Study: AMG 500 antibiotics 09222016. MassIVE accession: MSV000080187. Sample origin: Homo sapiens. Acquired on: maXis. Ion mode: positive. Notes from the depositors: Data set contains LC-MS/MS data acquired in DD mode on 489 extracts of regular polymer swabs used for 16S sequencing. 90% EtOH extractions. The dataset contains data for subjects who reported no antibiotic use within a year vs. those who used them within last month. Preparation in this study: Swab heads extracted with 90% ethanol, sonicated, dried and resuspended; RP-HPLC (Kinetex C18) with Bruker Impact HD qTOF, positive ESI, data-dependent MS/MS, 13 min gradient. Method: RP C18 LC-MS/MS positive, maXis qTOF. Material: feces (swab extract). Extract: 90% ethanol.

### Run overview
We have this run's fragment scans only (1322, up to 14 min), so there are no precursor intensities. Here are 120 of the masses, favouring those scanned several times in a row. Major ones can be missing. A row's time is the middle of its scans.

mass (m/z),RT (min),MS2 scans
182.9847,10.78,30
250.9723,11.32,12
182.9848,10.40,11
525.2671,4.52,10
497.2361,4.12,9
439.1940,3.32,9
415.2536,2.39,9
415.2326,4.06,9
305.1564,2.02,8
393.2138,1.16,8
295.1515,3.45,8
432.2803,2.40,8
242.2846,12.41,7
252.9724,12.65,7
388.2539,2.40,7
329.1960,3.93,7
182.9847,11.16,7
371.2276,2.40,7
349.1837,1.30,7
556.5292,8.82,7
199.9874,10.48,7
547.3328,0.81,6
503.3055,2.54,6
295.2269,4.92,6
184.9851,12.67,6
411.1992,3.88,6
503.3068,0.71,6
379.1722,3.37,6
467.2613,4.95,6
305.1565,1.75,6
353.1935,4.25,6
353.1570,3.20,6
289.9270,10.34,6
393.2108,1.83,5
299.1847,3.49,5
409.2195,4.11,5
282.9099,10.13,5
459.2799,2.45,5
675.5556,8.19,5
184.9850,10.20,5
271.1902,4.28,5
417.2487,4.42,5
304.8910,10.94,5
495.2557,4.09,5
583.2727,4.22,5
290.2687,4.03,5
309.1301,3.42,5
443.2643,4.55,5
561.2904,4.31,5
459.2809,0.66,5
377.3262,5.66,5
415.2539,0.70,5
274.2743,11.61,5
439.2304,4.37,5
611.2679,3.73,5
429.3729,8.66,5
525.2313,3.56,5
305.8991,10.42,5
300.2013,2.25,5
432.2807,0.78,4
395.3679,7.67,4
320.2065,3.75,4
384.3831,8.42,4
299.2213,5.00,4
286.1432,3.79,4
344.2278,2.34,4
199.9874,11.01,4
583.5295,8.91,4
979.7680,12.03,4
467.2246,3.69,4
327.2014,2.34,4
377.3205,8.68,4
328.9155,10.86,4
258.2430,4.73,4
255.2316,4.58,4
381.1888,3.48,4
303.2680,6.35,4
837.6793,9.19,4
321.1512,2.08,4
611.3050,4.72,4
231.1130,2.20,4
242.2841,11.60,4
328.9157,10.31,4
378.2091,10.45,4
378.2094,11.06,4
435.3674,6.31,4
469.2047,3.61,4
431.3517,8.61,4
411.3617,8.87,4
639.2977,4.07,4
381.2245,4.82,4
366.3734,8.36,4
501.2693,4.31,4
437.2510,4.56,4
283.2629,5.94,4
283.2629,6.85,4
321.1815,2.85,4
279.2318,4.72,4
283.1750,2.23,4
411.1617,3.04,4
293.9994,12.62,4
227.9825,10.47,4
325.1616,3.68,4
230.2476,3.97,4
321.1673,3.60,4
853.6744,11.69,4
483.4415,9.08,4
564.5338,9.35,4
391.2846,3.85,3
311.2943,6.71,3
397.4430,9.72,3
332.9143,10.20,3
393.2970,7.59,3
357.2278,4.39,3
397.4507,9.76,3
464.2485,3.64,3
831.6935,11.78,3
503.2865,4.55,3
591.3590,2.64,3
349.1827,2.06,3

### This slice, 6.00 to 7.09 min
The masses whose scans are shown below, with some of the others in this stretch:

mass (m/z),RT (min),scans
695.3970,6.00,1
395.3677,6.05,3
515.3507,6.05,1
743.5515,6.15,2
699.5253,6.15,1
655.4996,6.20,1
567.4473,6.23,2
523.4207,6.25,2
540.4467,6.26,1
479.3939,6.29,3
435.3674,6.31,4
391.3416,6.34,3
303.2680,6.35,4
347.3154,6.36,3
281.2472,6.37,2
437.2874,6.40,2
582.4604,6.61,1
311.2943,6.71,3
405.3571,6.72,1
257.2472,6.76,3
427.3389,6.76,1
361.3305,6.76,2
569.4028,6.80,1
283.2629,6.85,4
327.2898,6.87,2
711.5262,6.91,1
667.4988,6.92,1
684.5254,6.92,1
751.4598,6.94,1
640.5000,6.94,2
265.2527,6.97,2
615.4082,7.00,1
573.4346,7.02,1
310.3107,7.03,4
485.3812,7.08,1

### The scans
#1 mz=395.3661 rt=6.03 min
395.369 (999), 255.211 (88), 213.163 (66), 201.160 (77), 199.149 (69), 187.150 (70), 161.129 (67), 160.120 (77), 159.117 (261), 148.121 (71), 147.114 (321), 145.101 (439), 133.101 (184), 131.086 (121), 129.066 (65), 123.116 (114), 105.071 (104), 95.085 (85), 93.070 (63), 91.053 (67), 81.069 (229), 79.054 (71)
Small ions: 145.101 C11H13+, 123.116 C9H15+, 95.085 C7H11+, 81.069 C6H9+, 79.054 C6H7+. Formula: undetermined. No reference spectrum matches.

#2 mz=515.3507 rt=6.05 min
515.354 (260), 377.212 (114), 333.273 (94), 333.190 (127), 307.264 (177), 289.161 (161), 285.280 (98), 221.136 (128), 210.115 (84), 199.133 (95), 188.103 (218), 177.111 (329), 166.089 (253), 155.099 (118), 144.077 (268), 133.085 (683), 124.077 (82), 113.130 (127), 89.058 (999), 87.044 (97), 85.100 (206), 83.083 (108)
Formula: undetermined. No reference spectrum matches.

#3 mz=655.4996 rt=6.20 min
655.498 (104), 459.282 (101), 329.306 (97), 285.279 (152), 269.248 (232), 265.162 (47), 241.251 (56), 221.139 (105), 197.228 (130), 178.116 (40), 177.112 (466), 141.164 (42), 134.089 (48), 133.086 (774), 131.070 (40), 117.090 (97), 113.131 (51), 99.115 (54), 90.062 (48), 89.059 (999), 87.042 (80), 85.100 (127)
Small ions: 133.086 C6H13O3+, 113.131 C8H17+, 89.059 C4H9O2+, 85.100 C6H13+. Commonly read as 133.086 (polyethylene glycol unit), 89.059 (polyethylene glycol unit), though other structures fit. Formula: undetermined. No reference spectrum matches.

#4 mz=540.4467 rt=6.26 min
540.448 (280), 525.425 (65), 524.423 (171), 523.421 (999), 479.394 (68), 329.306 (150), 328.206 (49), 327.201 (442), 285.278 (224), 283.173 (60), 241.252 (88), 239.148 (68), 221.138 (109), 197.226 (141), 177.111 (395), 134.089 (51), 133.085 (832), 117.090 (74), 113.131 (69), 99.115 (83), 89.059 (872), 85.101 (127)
Fragments: 285.278 C18H37O2+, 241.252 C16H33O+, 197.226 C14H29+, 117.090 C6H13O2+, 99.115 C7H15+, 85.101 C6H13+. Ion formula C28H62NO8+; adduct and structure open. Likely class: Organooxygen compounds.

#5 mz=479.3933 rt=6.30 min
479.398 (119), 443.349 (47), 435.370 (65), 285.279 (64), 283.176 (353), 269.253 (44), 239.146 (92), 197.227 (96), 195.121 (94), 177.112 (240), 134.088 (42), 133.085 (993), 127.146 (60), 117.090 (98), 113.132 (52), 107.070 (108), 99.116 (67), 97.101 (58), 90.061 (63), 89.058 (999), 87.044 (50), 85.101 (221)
Small ions: 133.085 C6H13O3+, 107.070 C4H11O3+, 99.116 C7H15+, 97.101 C7H13+, 85.101 C6H13+. Commonly read as 133.085 (polyethylene glycol unit), though other structures fit. Formula: undetermined. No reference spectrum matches.

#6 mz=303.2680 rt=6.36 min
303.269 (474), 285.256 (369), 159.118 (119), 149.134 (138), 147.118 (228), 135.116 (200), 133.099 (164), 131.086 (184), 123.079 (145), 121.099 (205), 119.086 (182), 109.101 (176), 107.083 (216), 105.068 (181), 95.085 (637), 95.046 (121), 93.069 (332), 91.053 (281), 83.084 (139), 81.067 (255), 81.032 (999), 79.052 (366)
Mass differences fit H2O to 285.256. Small ions: 135.116 C10H15+, 109.101 C8H13+, 95.085 C7H11+, 93.069 C7H9+. Ranked ion formulas (unconfirmed): C21H35O+ 0.93. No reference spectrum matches.

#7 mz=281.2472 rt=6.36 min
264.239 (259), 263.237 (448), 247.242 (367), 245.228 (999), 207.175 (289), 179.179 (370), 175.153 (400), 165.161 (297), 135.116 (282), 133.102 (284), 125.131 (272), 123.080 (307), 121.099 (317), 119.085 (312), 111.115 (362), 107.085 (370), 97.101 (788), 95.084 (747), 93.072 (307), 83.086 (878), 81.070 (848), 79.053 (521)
Ion formula C18H33O2+; adduct and structure open. This scan alone may not settle the call.

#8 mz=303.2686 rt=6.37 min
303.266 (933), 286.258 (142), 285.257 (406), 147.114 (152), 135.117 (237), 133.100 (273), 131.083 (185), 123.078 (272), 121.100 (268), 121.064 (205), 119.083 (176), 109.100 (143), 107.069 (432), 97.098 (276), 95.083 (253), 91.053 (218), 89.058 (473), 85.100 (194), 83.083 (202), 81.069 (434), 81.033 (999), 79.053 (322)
Mass differences fit H2O to 285.257. Ion formula C21H35O+; adduct and structure open. This scan alone may not settle the call.
Chance of each structure for C21H34O [M+H]+: 0.10 2-[(8Z,11Z)-heptadeca-8,11-dienyl]furan, CCCCCC=CCC=CCCCCCCCc1ccco1 | 0.90 none of these

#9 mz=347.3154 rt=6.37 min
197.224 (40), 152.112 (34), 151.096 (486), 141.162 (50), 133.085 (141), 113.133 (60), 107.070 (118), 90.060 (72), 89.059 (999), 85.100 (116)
[M+H]+ of C20H42O4; a weak lead is 2-[2-(2-tetradecoxyethoxy)ethoxy]ethanol, CCCCCCCCCCCCCCOCCOCCOCCO or something close to it. Likely class: Organooxygen compounds.
Chance of each structure for C20H42O4 [M+H]+: 0.41 2-[2-(2-tetradecoxyethoxy)ethoxy]ethanol, CCCCCCCCCCCCCCOCCOCCOCCO | 0.59 none of these

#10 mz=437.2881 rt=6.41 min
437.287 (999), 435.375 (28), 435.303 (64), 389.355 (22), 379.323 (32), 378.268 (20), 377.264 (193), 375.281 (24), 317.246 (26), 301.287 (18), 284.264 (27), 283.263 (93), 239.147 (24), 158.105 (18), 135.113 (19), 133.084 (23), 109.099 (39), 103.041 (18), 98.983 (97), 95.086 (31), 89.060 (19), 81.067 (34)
Ion formula probably C23H42NaO6+. This scan alone may not settle the call.

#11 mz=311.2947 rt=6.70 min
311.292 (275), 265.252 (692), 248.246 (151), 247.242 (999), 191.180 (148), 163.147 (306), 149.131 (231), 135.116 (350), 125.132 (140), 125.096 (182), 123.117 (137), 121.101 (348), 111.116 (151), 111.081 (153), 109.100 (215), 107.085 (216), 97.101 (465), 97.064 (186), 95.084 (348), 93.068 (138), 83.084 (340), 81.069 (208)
Mass differences fit C2H6O to 265.252. Ion formula C20H39O2+; adduct and structure open. Likely class: Fatty Acyls.

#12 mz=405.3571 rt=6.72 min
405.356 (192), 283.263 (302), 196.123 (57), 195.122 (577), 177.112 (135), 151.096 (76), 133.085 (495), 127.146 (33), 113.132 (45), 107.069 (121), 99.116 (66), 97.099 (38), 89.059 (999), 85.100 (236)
[M+H]+ of C23H48O5; a weak lead is 2-[2-[2-(2-pentadecoxyethoxy)ethoxy]ethoxy]ethanol, CCCCCCCCCCCCCCCOCCOCCOCCOCCO or something close to it. Likely class: Organooxygen compounds.

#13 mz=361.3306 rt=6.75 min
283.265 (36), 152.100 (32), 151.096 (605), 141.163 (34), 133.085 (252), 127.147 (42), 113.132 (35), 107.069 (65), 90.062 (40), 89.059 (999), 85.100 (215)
[M+H]+ of C21H44O4; a weak lead is 2-[2-(2-pentadecoxyethoxy)ethoxy]ethanol, CCCCCCCCCCCCCCCOCCOCCOCCO or something close to it. Likely class: Organooxygen compounds.

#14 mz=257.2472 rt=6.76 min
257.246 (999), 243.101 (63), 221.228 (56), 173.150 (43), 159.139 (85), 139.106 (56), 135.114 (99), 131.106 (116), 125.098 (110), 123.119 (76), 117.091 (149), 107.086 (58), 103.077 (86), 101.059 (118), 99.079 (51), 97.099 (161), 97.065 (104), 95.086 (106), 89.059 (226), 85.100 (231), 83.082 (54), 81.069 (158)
Ion formula C16H33O2+; adduct and structure open.

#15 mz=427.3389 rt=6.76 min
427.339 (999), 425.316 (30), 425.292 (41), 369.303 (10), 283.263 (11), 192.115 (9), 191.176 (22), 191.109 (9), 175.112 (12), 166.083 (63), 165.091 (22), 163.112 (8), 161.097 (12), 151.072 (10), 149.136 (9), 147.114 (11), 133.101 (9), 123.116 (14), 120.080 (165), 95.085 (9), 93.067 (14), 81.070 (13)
Appears at about the same time as scan 12, and the two masses fit one molecule, C23H48O5, as [M+H]+ there and [M+Na]+ here. Without that clue: Small ions: 133.101 C10H13+, 123.116 C9H15+, 120.080 C8H10N+, 95.085 C7H11+, 81.070 C6H9+. Commonly read as 120.080 (phenylalanine immonium), though other structures fit. Formula: undetermined. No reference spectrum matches.

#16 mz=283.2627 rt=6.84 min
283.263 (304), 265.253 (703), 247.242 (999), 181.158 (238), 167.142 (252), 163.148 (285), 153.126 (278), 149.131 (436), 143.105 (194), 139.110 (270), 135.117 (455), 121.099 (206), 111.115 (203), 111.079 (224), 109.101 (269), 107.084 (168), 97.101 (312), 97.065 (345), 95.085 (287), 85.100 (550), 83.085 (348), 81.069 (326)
Assigned ions: 149.131 C11H17+, 135.117 C10H15+, 85.100 C6H13+, 83.085 C6H11+. Ion formula C18H35O2+; adduct and structure open.

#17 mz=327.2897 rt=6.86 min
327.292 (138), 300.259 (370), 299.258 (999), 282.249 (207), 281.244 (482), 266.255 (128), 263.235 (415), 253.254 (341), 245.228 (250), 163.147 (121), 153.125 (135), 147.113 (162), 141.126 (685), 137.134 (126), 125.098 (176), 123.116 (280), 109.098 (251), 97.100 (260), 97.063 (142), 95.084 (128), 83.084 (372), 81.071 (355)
Mass differences fit C2H4 to 299.258. Small ions: 141.126 C9H17O+, 123.116 C9H15+, 97.100 C7H13+, 95.084 C7H11+. Formula: undetermined. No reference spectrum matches.

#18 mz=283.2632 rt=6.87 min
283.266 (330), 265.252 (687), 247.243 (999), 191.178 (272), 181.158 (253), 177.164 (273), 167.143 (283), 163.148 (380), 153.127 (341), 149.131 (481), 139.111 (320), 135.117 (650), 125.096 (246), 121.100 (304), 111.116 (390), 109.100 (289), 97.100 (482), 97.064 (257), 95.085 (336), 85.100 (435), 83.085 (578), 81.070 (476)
Mass differences fit H2O to 265.252. Ion formula C18H35O2+; adduct and structure open.

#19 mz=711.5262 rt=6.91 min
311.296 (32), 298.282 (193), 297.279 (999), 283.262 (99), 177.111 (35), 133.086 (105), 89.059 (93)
Small ions: 133.086 C6H13O3+, 89.059 C4H9O2+. Formula: undetermined. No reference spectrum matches.

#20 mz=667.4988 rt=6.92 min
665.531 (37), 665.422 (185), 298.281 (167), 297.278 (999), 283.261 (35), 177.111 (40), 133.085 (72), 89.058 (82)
Small ions: 133.085 C6H13O3+, 89.058 C4H9O2+. Formula: undetermined. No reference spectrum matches.

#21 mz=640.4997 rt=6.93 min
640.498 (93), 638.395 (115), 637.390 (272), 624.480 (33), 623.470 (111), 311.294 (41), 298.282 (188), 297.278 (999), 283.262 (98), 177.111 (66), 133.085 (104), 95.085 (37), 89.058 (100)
Mass differences fit NH3 to 623.470. Likely formula C33H66O10 ([M+NH4]+, ion C33H70NO10+).

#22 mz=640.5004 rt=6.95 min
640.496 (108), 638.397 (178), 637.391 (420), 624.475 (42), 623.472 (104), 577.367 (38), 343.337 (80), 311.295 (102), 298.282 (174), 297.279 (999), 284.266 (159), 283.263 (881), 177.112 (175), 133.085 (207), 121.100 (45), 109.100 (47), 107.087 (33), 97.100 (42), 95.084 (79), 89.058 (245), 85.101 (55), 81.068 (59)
Mass differences fit NH3 to 623.472. Small ions: 95.084 C7H11+, 89.058 C4H9O2+, 85.101 C6H13+. Commonly read as 89.058 (polyethylene glycol unit), though other structures fit. Formula: undetermined. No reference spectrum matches.

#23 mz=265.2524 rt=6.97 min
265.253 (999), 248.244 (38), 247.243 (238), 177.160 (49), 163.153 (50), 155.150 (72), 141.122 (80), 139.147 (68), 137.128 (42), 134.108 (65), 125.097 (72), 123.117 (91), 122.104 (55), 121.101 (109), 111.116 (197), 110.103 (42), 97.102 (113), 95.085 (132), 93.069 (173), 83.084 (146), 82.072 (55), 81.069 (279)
Small ions: 121.101 C9H13+, 111.116 C8H15+, 95.085 C7H11+, 93.069 C7H9+, 81.069 C6H9+. Formula: undetermined. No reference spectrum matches.

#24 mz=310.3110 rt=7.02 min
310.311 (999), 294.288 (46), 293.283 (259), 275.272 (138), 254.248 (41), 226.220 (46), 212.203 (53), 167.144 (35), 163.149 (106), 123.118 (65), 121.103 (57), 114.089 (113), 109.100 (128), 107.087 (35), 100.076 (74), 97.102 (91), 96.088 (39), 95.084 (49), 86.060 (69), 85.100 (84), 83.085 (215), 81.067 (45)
Mass differences fit NH3 to 293.283, H2O + NH3 to 275.272, C4H8 to 254.248. Small ions: 109.100 C8H13+, 86.060 C4H8NO+, 85.100 C6H13+, 83.085 C6H11+. Ranked ion formulas (unconfirmed): C20H40NO+ 0.68. Top candidate: [M+H]+ of C20H39NO. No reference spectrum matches.

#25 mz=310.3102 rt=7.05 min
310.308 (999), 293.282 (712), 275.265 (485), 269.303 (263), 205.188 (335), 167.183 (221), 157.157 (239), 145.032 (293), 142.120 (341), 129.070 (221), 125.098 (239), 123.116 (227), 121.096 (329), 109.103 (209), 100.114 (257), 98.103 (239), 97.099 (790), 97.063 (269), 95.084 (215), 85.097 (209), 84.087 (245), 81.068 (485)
Mass differences fit NH3 to 293.282. Ion formula C20H40NO+; adduct and structure open. Some main peaks are unassigned, so the spectrum may be mixed.

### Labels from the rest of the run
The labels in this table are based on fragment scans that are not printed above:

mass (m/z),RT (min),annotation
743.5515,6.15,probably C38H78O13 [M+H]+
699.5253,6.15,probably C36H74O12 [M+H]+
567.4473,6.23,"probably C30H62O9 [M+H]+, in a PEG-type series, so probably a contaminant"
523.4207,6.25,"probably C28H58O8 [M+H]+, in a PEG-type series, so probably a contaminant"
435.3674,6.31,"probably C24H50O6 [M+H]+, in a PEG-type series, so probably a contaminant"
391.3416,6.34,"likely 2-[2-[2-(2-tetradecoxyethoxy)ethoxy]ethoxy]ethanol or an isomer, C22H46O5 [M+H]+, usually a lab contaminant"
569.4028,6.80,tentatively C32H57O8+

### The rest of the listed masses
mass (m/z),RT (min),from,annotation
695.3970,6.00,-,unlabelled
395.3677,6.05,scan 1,unlabelled
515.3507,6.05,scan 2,unlabelled
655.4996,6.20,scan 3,unlabelled
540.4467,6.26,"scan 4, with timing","probably [M+NH4]+ of the molecule that gives 523.4207 (C28H58O8), in a PEG-type series, so probably a contaminant"
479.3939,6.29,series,"probably an ethoxylated polymer, one of a series with steps of C2H4O"
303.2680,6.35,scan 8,probably C21H35O+
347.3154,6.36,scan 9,"tentatively 2-[2-(2-tetradecoxyethoxy)ethoxy]ethanol or an isomer, C20H42O4 [M+H]+, usually a lab contaminant"
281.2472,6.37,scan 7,probably C18H33O2+
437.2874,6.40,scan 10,tentatively C23H42NaO6+
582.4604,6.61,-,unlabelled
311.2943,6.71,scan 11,C20H39O2+
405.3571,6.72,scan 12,"tentatively 2-[2-[2-(2-pentadecoxyethoxy)ethoxy]ethoxy]ethanol or an isomer, C23H48O5 [M+H]+, usually a lab contaminant"
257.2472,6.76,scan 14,probably C16H33O2+
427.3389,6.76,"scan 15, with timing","probably [M+Na]+ of the molecule that gives 405.3571 (C23H48O5), usually a lab contaminant"
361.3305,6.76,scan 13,"tentatively 2-[2-(2-pentadecoxyethoxy)ethoxy]ethanol or an isomer, C21H44O4 [M+H]+, usually a lab contaminant"
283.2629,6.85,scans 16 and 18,C18H35O2+
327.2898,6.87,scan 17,unlabelled
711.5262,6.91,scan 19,unlabelled
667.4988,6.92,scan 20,unlabelled
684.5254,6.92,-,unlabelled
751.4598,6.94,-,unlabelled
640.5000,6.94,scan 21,probably C33H66O10 [M+NH4]+
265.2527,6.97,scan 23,unlabelled
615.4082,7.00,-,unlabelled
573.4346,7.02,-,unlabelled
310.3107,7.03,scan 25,probably C20H40NO+ (the spectrum may be mixed)
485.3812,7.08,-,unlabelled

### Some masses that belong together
- At 6.25 min, 2 masses probably come from one molecule, C28H58O8, in a PEG-type series, so probably a contaminant: 523.4207 [M+H]+ and 540.4467 [M+NH4]+.
- At 6.72 min, 2 masses probably come from one molecule, tentatively 2-[2-[2-(2-pentadecoxyethoxy)ethoxy]ethoxy]ethanol or an isomer (C23H48O5), usually a lab contaminant: 405.3571 [M+H]+ and 427.3389 [M+Na]+.